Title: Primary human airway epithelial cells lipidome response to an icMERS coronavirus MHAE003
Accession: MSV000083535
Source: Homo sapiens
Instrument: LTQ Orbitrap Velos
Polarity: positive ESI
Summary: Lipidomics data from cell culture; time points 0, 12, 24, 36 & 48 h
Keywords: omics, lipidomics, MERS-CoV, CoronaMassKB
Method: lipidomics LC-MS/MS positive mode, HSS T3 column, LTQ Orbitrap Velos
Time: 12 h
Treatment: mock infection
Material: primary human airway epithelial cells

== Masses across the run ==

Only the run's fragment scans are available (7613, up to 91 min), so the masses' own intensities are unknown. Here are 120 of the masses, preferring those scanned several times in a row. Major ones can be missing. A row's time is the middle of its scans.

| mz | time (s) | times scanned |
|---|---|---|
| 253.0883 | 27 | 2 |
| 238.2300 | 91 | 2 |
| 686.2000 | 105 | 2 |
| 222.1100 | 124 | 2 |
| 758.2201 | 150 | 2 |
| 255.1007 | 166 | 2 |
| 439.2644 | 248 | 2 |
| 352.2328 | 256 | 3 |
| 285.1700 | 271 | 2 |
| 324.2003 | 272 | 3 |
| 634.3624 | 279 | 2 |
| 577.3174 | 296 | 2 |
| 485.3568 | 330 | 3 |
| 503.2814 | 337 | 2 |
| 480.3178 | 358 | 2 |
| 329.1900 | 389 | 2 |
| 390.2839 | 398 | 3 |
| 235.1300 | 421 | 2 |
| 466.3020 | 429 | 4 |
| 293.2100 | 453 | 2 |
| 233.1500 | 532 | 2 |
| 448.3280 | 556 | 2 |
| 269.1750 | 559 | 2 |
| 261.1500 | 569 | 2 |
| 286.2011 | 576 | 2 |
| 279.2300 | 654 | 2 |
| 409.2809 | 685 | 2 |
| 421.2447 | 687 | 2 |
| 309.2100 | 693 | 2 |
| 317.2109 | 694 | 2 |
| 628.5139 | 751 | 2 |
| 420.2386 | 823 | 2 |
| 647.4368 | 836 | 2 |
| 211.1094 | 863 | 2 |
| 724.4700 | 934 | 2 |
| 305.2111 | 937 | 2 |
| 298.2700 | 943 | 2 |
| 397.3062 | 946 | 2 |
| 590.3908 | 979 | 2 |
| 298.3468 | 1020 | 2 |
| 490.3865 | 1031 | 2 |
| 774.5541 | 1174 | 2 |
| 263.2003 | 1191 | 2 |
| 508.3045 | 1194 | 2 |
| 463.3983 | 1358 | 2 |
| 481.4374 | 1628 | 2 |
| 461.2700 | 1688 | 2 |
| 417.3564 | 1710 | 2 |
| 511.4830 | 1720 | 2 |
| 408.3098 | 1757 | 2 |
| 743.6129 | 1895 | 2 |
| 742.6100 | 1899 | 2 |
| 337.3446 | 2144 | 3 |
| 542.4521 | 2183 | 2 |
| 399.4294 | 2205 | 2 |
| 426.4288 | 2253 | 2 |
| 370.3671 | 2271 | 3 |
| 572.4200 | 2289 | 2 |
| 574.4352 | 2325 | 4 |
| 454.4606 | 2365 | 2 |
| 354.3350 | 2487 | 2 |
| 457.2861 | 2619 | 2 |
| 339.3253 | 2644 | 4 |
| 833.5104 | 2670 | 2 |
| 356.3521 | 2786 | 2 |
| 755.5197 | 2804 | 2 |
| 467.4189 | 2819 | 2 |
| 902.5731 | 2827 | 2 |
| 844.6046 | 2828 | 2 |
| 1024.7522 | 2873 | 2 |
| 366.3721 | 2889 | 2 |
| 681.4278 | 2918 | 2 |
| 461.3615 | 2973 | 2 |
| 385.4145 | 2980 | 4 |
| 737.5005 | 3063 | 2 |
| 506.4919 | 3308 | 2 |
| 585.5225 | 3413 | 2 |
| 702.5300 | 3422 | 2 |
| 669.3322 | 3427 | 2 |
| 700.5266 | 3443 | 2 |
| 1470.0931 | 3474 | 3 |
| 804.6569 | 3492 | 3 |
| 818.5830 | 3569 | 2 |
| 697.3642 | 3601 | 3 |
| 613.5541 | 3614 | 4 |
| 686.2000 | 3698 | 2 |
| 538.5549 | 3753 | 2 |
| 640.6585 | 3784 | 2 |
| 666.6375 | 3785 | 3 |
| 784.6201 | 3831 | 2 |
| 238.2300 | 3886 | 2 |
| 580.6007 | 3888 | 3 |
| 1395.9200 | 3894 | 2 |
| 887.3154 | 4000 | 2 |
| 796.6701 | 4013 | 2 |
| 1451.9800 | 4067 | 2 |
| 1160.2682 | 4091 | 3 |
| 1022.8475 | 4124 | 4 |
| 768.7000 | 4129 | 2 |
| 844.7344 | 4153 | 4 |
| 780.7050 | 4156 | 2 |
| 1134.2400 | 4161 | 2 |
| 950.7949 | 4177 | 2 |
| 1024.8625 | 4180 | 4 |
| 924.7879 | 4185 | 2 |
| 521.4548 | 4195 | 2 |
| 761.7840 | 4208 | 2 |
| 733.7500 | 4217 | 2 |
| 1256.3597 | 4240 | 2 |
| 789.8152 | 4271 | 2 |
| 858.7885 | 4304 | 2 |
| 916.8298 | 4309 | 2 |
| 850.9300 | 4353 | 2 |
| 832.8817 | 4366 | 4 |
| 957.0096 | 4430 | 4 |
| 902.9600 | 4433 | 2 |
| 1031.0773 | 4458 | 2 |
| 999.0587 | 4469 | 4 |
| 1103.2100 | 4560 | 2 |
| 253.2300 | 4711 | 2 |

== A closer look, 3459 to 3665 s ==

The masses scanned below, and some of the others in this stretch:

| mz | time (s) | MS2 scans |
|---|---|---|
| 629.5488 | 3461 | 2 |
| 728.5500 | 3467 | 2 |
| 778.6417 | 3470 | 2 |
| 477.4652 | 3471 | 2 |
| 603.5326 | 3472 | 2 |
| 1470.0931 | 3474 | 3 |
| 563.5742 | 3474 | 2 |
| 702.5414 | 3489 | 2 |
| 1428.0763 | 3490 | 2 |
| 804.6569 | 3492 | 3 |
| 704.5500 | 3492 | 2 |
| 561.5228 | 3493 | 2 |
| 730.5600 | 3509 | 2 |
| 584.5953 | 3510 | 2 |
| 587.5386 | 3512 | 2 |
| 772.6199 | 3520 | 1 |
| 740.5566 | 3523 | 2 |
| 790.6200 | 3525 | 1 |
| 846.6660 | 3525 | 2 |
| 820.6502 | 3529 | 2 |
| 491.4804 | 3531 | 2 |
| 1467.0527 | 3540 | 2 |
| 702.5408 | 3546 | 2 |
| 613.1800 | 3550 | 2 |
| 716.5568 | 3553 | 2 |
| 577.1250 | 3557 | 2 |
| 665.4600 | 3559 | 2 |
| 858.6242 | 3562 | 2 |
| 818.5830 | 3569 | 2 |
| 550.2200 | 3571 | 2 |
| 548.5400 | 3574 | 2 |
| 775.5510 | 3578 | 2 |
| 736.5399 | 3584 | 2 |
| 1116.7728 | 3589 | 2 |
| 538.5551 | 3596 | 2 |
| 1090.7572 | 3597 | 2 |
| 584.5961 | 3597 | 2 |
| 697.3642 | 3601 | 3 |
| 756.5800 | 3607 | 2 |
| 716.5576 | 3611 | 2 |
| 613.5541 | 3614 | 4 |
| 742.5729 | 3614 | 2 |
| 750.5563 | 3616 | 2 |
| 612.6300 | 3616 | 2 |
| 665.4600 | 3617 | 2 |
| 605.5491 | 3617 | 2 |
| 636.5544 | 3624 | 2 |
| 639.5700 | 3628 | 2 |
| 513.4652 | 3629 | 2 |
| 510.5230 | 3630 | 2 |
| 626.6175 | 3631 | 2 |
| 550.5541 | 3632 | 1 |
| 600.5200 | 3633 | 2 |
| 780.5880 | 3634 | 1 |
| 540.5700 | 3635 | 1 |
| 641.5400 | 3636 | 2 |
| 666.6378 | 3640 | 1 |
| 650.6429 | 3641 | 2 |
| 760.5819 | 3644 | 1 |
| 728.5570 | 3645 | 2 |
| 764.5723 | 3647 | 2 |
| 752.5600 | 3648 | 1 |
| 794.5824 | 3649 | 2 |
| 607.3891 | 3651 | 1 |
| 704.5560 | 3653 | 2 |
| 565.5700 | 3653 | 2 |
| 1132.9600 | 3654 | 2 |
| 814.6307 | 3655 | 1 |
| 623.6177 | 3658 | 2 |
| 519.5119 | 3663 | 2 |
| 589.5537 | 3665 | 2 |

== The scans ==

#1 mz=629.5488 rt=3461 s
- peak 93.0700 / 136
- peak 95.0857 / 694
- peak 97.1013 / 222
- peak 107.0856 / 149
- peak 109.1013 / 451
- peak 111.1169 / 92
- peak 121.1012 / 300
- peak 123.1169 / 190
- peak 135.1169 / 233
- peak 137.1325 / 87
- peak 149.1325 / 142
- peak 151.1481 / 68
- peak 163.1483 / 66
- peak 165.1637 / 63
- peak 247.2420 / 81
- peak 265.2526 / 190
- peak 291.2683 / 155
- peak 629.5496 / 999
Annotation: Ion formula probably C41H73O4+.
Assigned peaks: 93.0700 C7H9+; 95.0857 C7H11+; 97.1013 C7H13+; 107.0856 C8H11+; 109.1013 C8H13+; 111.1169 C8H15+; 121.1012 C9H13+; 123.1169 C9H15+; 135.1169 C10H15+; 137.1325 C10H17+; 149.1325 C11H17+; 151.1481 C11H19+; 163.1483 C12H19+; 165.1637 C12H21+; 247.2420 C18H31+; 265.2526 C18H33O+; 291.2683 C20H35O+; 629.5496 C41H73O4+ (precursor)

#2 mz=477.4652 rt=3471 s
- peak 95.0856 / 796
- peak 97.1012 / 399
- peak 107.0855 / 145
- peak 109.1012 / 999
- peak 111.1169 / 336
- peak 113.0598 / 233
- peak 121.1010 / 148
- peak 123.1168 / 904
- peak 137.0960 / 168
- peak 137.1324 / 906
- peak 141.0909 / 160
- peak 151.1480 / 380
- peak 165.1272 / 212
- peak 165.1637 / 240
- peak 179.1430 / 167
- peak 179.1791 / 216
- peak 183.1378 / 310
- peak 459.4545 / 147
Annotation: Composition C32H61O2+; not identified further. Confidence 0.95.
Assigned peaks: 95.0856 C7H11+; 97.1012 C7H13+; 107.0855 C8H11+; 109.1012 C8H13+; 111.1169 C8H15+; 113.0598 C6H9O2+; 121.1010 C9H13+; 123.1168 C9H15+; 137.0960 C9H13O+; 137.1324 C10H17+; 141.0909 C8H13O2+; 151.1480 C11H19+; 165.1272 C11H17O+; 165.1637 C12H21+; 179.1430 C12H19O+; 179.1791 C13H23+; 183.1378 C11H19O2+; 459.4545 C32H59O+ (loss of H2O)

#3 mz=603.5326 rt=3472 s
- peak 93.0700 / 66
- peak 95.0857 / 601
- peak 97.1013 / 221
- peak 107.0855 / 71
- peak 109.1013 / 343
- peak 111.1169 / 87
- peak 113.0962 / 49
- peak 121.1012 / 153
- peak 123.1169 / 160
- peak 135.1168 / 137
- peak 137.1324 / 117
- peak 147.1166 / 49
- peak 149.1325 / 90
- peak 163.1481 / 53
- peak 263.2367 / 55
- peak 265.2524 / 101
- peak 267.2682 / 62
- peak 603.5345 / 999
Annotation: Ion C39H71O4+, likely [M+H-H2O]+ of C39H72O5; structure open. Confidence 0.91. Class: Glycerolipids.
Assigned peaks: 93.0700 C7H9+; 95.0857 C7H11+; 97.1013 C7H13+; 107.0855 C8H11+; 109.1013 C8H13+; 111.1169 C8H15+; 113.0962 C7H13O+; 121.1012 C9H13+; 123.1169 C9H15+; 135.1168 C10H15+; 137.1324 C10H17+; 147.1166 C11H15+; 149.1325 C11H17+; 163.1481 C12H19+; 263.2367 C18H31O+; 265.2524 C18H33O+; 267.2682 C18H35O+; 603.5345 C39H71O4+ (precursor)

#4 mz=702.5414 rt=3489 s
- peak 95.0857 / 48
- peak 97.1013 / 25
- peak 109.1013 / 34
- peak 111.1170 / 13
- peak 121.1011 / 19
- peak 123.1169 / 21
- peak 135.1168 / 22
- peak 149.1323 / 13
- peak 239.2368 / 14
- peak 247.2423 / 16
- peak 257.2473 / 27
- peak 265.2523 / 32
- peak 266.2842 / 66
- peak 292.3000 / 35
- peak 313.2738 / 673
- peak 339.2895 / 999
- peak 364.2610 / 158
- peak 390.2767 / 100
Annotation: Composition C39H77NO7P+; not identified further. Confidence 0.99. Class: Glycerophospholipids.
Assigned peaks: 95.0857 C7H11+; 266.2842 C18H36N+; 313.2738 C19H37O3+; 339.2895 C21H39O3+; 390.2767 C20H41NO4P+

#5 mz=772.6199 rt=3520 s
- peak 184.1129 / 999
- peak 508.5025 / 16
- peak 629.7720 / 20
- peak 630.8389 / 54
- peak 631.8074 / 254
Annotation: Composition C44H87NO7P+; not identified further. Confidence 0.92. Class: Glycerophospholipids.
Assigned peaks: 184.1129 C13H14N+

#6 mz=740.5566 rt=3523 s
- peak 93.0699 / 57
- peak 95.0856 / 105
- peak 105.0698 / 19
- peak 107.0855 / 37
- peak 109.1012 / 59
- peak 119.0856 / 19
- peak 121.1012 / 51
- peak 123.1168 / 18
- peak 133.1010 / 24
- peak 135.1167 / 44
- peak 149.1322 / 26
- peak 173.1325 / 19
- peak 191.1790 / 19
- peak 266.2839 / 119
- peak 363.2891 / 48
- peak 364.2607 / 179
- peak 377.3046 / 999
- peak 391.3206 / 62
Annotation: Composition C42H79NO7P+; not identified further. Confidence 0.99. Class: Glycerophospholipids.
Assigned peaks: 93.0699 C7H9+; 95.0856 C7H11+; 109.1012 C8H13+; 121.1012 C9H13+; 135.1167 C10H15+; 266.2839 C18H36N+; 363.2891 C23H39O3+; 377.3046 C24H41O3+; 391.3206 C25H43O3+

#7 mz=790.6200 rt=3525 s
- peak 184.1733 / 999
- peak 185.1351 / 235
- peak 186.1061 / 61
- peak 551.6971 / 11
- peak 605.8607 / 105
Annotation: Ion formula probably C47H84NO8+. Much of the strong signal is not assigned to this ion.

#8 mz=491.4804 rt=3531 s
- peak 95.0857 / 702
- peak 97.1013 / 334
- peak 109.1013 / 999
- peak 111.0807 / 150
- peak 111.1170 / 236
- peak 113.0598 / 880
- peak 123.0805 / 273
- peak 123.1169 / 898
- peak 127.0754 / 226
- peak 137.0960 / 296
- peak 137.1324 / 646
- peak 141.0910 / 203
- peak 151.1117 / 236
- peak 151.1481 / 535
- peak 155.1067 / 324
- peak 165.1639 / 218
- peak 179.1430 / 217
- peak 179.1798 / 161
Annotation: Ion formula probably C33H63O2+. Confidence 0.79.
Assigned peaks: 95.0857 C7H11+; 97.1013 C7H13+; 109.1013 C8H13+; 111.0807 C7H11O+; 111.1170 C8H15+; 113.0598 C6H9O2+; 123.0805 C8H11O+; 123.1169 C9H15+; 127.0754 C7H11O2+; 137.0960 C9H13O+; 137.1324 C10H17+; 141.0910 C8H13O2+; 151.1117 C10H15O+; 151.1481 C11H19+; 155.1067 C9H15O2+; 165.1639 C12H21+; 179.1430 C12H19O+; 179.1798 C13H23+

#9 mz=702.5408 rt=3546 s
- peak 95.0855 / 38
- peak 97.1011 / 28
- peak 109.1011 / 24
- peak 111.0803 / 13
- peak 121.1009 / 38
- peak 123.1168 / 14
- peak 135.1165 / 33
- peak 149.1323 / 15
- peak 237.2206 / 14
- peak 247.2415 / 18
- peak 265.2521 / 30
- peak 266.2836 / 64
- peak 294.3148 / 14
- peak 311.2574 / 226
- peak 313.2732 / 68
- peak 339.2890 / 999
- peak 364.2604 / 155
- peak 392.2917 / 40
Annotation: Ion C39H77NO7P+, likely [M+H]+ of C39H76NO7P; structure open. Confidence 0.99. Class: Glycerophospholipids.
Assigned peaks: 266.2836 C18H36N+; 311.2574 C19H35O3+; 313.2732 C19H37O3+; 339.2890 C21H39O3+; 364.2604 C18H39NO4P+; 392.2917 C20H43NO4P+

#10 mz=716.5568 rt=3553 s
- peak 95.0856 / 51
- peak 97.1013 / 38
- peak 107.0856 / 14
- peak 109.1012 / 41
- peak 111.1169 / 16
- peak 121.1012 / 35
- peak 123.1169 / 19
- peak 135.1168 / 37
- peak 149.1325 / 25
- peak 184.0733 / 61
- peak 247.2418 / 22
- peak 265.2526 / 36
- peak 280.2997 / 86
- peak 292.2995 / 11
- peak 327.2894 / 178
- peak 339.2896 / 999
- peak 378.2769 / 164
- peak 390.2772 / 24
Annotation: Composition C40H79NO7P+; not identified further. Confidence 1.00. Class: Glycerophospholipids.
Assigned peaks: 95.0856 C7H11+; 109.1012 C8H13+; 184.0733 C5H15NO4P+; 280.2997 C19H38N+; 327.2894 C20H39O3+; 339.2896 C21H39O3+

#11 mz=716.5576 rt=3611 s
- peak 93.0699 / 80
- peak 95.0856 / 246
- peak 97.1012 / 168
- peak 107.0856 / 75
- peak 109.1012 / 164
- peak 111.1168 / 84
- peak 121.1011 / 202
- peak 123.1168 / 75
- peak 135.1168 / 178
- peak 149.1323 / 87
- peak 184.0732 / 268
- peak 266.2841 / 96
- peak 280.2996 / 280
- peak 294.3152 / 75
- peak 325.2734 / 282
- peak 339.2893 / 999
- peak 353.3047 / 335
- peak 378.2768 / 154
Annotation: Ion C40H79NO7P+, likely [M+H]+ of C40H78NO7P; structure open. Confidence 0.97. Class: Glycerophospholipids.
Assigned peaks: 93.0699 C7H9+; 95.0856 C7H11+; 97.1012 C7H13+; 107.0856 C8H11+; 109.1012 C8H13+; 111.1168 C8H15+; 121.1011 C9H13+; 123.1168 C9H15+; 135.1168 C10H15+; 149.1323 C11H17+; 184.0732 C5H15NO4P+; 266.2841 C18H36N+; 280.2996 C19H38N+; 294.3152 C20H40N+; 325.2734 C20H37O3+; 339.2893 C21H39O3+; 353.3047 C22H41O3+

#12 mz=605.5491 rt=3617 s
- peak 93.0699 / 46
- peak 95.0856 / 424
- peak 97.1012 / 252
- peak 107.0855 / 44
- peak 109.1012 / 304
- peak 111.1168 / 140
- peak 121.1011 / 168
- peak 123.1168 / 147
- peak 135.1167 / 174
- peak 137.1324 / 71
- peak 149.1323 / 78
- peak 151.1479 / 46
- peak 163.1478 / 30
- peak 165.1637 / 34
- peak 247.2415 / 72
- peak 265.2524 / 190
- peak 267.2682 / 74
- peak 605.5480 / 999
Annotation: Ion C39H73O4+, likely [M+H-H2O]+ of C39H74O5; structure open. Confidence 0.95. Class: Glycerolipids.
Assigned peaks: 93.0699 C7H9+; 95.0856 C7H11+; 97.1012 C7H13+; 107.0855 C8H11+; 109.1012 C8H13+; 111.1168 C8H15+; 121.1011 C9H13+; 123.1168 C9H15+; 135.1167 C10H15+; 137.1324 C10H17+; 149.1323 C11H17+; 151.1479 C11H19+; 163.1478 C12H19+; 165.1637 C12H21+; 247.2415 C18H31+; 265.2524 C18H33O+; 267.2682 C18H35O+; 605.5480 C39H73O4+ (precursor)

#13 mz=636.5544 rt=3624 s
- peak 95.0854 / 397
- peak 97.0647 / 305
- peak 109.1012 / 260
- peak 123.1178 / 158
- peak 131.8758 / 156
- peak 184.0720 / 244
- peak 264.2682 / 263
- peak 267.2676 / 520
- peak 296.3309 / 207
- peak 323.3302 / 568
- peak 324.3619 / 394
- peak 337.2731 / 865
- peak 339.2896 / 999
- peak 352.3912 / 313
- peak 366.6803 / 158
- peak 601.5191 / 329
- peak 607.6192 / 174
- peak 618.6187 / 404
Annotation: Composition C39H74NO5+; not identified further. Confidence 0.98. Class: Glycerolipids.
Assigned peaks: 95.0854 C7H11+; 97.0647 C6H9O+; 109.1012 C8H13+; 123.1178 C9H15+; 264.2682 C18H34N+; 267.2676 C18H35O+; 296.3309 C20H42N+; 323.3302 C22H43O+; 324.3619 C22H46N+; 337.2731 C21H37O3+; 339.2896 C21H39O3+; 352.3912 C24H50N+; 601.5191 C39H69O4+ (loss of H2O + NH3)

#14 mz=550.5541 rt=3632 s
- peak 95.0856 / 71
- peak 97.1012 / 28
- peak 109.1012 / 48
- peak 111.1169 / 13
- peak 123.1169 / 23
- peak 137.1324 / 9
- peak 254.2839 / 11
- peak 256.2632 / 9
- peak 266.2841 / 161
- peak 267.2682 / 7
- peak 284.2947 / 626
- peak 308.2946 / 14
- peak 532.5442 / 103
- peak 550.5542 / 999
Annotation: Composition C36H72NO2+; not identified further. Confidence 1.00. Class: Sphingolipids.
Assigned peaks: 95.0856 C7H11+; 97.1012 C7H13+; 109.1012 C8H13+; 266.2841 C18H36N+; 284.2947 C18H38NO+; 532.5442 C36H70NO+ (loss of H2O); 550.5542 C36H72NO2+ (precursor)

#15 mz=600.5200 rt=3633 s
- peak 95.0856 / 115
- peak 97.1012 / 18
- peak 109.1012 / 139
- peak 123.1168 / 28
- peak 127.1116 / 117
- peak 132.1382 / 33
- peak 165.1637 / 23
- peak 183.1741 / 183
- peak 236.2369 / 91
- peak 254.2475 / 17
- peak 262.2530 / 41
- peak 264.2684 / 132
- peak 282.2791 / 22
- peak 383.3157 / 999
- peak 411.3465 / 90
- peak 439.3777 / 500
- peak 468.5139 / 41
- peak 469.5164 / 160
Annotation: Level 3: TG 32:0 | C35H66O6 | [M+NH4]+.
Assigned peaks: 95.0856 C7H11+; 109.1012 C8H13+; 127.1116 C8H15O+; 183.1741 C12H23O+; 236.2369 C16H30N+; 262.2530 C18H32N+; 264.2684 C18H34N+; 383.3157 C23H43O4+; 411.3465 C25H47O4+ (loss of C10H23NO2); 439.3777 C27H51O4+ (loss of C8H19NO2); 468.5139 C31H66NO+ (loss of C4H4O5)

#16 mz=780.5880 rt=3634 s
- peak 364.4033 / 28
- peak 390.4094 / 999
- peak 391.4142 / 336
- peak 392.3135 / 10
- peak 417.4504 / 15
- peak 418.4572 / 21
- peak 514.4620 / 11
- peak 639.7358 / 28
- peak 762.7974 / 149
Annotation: A weak lead: PE 40:3, C45H84NO8P, [M+H-H2O]+. This scan alone may not settle the call. Confidence 0.67.
Assigned peaks: 390.4094 C27H52N+

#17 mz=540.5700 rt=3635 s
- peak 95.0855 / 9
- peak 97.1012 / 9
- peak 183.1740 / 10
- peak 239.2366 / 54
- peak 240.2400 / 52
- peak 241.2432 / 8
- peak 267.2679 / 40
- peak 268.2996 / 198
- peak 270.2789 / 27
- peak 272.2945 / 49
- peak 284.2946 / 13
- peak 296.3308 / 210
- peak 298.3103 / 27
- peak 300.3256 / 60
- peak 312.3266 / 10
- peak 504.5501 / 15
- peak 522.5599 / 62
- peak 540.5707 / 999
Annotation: Ion C35H74NO2+, likely [M+H]+ of C35H73NO2; structure open. Confidence 0.74.
Assigned peaks: 95.0855 C7H11+; 97.1012 C7H13+; 183.1740 C12H23O+; 239.2366 C16H31O+; 267.2679 C18H35O+; 268.2996 C18H38N+; 270.2789 C17H36NO+; 272.2945 C17H38NO+; 284.2946 C18H38NO+; 296.3308 C20H42N+; 298.3103 C19H40NO+; 300.3256 C19H42NO+; 312.3266 C20H42NO+; 504.5501 C35H70N+ (loss of 2 H2O); 522.5599 C35H72NO+ (loss of H2O); 540.5707 C35H74NO2+ (precursor)

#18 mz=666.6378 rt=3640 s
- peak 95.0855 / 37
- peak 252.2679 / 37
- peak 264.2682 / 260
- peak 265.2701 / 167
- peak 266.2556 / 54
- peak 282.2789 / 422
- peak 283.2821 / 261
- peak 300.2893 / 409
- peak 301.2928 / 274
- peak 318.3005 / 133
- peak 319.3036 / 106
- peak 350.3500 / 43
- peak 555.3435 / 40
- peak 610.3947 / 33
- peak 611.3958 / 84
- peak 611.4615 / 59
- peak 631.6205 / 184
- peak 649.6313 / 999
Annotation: Composition C42H84NO4+; not identified further.

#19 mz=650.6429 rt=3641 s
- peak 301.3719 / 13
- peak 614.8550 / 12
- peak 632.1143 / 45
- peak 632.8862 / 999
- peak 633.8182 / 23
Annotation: Ion formula probably C42H84NO3+. Much of the strong signal is not assigned to this ion.

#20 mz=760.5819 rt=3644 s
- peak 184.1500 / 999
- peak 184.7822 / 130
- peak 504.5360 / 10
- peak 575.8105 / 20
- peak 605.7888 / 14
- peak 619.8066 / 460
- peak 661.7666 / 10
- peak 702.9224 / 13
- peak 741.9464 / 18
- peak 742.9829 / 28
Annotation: Ion formula probably C42H83NO8P+. This scan alone may not settle the call. Much of the strong signal is not assigned to this ion.

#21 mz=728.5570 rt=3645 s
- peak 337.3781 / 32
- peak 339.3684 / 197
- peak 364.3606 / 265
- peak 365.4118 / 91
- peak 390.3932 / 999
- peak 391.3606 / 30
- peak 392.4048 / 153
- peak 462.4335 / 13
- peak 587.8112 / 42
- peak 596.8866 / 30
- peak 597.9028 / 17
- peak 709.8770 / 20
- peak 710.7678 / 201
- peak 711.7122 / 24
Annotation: Composition C41H79NO7P+; not identified further. This scan alone may not settle the call. Much of the strong signal is not assigned to this ion.

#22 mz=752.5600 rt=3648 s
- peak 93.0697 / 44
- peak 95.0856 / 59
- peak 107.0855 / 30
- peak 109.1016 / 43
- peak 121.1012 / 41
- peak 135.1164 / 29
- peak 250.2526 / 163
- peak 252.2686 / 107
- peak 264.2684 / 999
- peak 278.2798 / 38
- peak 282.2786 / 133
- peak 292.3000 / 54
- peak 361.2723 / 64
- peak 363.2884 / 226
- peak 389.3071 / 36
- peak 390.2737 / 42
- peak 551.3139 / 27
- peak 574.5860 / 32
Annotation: Ion formula probably C43H79NO7P+. Confidence 0.51.
Assigned peaks: 93.0697 C7H9+; 95.0856 C7H11+; 109.1016 C8H13+; 121.1012 C9H13+; 250.2526 C17H32N+; 252.2686 C17H34N+; 264.2684 C18H34N+; 282.2786 C18H36NO+; 292.3000 C20H38N+; 361.2723 C23H37O3+; 363.2884 C23H39O3+; 390.2737 C20H41NO4P+

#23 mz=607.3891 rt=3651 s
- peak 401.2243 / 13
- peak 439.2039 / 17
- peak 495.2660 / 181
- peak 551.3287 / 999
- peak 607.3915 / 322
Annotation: Ion C38H56O4P+, likely [M+H]+ of C38H55O4P; structure open. This scan alone may not settle the call. Confidence 0.75.
Assigned peaks: 495.2660 C30H40O4P+ (loss of C8H16); 551.3287 C34H48O4P+ (loss of C4H8); 607.3915 C38H56O4P+ (precursor)
Structure candidates for C38H55O4P [M+H]+, most likely first: CC(C)(C)c1ccc(OP(=O)(Oc2ccc(C(C)(C)C)cc2C(C)(C)C)Oc2ccc(C(C)(C)C)cc2C(C)(C)C)cc1 (in silico), p=0.11; (2-tert-butylphenyl) bis(2,4-ditert-butylphenyl) phosphate, CC(C)(C)c1ccc(OP(=O)(Oc2ccccc2C(C)(C)C)Oc2ccc(C(C)(C)C)cc2C(C)(C)C)c(C(C)(C)C)c1, p=0.05; something else, p=0.84

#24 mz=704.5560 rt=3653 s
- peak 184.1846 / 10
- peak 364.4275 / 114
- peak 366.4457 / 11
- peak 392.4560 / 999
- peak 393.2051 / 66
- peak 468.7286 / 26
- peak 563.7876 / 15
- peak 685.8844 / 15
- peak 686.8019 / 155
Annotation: Ion formula probably C39H79NO7P+. This scan alone may not settle the call.

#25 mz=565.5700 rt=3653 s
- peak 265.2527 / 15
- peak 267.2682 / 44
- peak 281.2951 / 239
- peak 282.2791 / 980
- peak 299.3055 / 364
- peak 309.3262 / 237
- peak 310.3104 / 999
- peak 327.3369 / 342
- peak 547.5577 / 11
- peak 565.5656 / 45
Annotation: [M+H]+ of C36H72N2O2; probably N-[2-(hexadecanoylamino)ethyl]octadecanamide, CCCCCCCCCCCCCCCCCC(=O)NCCNC(=O)CCCCCCCCCCCCCCC or a near isomer. Confidence 0.73. Class: Fatty Acyls.
Assigned peaks: 267.2682 C18H35O+; 281.2951 C18H37N2+; 282.2791 C18H36NO+; 299.3055 C18H39N2O+; 309.3262 C20H41N2+; 310.3104 C20H40NO+; 327.3369 C20H43N2O+; 565.5656 C36H73N2O2+ (precursor)

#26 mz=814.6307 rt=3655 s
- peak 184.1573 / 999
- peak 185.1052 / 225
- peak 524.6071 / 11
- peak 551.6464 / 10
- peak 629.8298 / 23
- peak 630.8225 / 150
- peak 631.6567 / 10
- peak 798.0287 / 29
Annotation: Ion formula probably C46H89NO8P+. This scan alone may not settle the call. Much of the strong signal is not assigned to this ion.

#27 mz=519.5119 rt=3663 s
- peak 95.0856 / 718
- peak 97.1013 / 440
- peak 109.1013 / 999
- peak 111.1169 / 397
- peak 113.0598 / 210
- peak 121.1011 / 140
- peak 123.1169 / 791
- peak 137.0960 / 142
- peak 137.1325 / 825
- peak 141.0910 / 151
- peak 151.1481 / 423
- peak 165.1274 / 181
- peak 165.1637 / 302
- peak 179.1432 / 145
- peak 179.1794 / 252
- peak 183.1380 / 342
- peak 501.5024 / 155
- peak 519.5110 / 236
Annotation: Ion C35H67O2+, likely [M+H]+ of C35H66O2; structure open. Confidence 0.81.
Assigned peaks: 95.0856 C7H11+; 97.1013 C7H13+; 109.1013 C8H13+; 111.1169 C8H15+; 113.0598 C6H9O2+; 121.1011 C9H13+; 123.1169 C9H15+; 137.0960 C9H13O+; 137.1325 C10H17+; 141.0910 C8H13O2+; 151.1481 C11H19+; 165.1274 C11H17O+; 165.1637 C12H21+; 179.1432 C12H19O+; 179.1794 C13H23+; 183.1380 C11H19O2+; 501.5024 C35H65O+ (loss of H2O); 519.5110 C35H67O2+ (precursor)
Structure candidates for C35H66O2 [M+H]+, most likely first: CCCCCCCCCCCCCCCCCCCCCCCCCCCCCCC1=CC(C)OC1=O (in silico), p=0.12; something else, p=0.88

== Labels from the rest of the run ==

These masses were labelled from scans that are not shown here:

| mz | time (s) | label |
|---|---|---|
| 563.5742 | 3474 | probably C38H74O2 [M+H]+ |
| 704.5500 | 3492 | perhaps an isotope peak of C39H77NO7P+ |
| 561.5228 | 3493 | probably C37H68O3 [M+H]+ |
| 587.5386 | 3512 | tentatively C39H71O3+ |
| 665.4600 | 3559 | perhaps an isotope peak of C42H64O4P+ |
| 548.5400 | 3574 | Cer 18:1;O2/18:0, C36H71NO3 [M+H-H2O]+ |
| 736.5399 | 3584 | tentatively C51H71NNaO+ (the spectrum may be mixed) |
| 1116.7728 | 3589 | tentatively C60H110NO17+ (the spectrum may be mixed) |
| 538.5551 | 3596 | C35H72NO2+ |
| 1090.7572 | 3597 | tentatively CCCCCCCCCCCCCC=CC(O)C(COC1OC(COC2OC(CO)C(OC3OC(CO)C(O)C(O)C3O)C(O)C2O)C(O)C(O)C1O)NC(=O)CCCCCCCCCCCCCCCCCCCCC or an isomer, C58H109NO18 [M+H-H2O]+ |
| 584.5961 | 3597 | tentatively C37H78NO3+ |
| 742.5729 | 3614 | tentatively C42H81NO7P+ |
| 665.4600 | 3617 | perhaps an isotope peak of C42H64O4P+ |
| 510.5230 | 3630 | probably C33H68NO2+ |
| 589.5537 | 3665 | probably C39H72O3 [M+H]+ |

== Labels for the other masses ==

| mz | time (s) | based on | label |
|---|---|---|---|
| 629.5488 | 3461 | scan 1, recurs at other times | tentatively C41H73O4+ (perhaps background, or a peak's tail) |
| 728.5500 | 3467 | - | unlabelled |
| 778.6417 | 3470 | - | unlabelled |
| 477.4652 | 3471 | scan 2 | C32H61O2+ |
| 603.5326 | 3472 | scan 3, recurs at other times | probably C39H72O5 [M+H-H2O]+ (perhaps background, or a peak's tail) |
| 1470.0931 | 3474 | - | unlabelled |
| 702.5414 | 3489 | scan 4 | C39H77NO7P+ |
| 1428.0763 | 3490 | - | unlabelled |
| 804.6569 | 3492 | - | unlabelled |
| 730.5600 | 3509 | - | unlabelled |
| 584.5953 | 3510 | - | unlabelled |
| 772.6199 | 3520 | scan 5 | C44H87NO7P+ |
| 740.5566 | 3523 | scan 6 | C42H79NO7P+ |
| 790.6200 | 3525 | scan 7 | tentatively C47H84NO8+ (the spectrum may be mixed) |
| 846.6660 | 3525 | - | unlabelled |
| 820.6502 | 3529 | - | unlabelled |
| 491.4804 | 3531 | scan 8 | tentatively C33H63O2+ |
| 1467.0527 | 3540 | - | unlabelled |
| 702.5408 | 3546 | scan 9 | probably C39H76NO7P [M+H]+ |
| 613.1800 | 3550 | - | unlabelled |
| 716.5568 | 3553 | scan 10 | C40H79NO7P+ |
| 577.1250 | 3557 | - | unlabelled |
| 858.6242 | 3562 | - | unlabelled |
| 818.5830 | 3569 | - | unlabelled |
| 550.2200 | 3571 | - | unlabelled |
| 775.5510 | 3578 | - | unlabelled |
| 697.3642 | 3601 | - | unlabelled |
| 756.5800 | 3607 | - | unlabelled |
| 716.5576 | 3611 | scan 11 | probably C40H78NO7P [M+H]+ |
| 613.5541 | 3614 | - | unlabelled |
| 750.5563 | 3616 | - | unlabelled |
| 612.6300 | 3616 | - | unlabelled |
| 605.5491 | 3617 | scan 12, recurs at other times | probably C39H74O5 [M+H-H2O]+ (perhaps background, or a peak's tail) |
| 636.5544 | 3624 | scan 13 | C39H74NO5+ |
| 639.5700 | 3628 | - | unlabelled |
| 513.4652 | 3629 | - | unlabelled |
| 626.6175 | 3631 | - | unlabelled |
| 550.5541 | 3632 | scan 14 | C36H72NO2+ |
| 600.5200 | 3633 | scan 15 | TG 32:0, C35H66O6 [M+NH4]+ |
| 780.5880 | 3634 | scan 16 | tentatively PE 40:3, C45H84NO8P [M+H-H2O]+ |
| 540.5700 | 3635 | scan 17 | probably C35H73NO2 [M+H]+ |
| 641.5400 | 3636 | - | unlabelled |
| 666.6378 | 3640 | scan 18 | probably C42H84NO4+ |
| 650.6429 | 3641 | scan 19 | tentatively C42H84NO3+ (the spectrum may be mixed) |
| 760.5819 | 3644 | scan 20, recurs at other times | tentatively C42H83NO8P+ (the spectrum may be mixed) (perhaps background, or a peak's tail) |
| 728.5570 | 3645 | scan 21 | probably C41H79NO7P+ (the spectrum may be mixed) |
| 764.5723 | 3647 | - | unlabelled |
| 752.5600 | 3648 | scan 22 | tentatively C43H79NO7P+ |
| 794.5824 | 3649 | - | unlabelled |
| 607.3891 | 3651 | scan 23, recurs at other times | probably C38H55O4P [M+H]+ (perhaps background, or a peak's tail) |
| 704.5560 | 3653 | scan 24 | tentatively C39H79NO7P+ |
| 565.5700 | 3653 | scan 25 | likely N-[2-(hexadecanoylamino)ethyl]octadecanamide or an isomer, C36H72N2O2 [M+H]+, usually a lab contaminant |
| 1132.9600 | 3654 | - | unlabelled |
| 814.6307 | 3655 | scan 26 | tentatively C46H89NO8P+ (the spectrum may be mixed) |
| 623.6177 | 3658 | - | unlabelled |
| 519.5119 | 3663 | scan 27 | probably C35H66O2 [M+H]+ |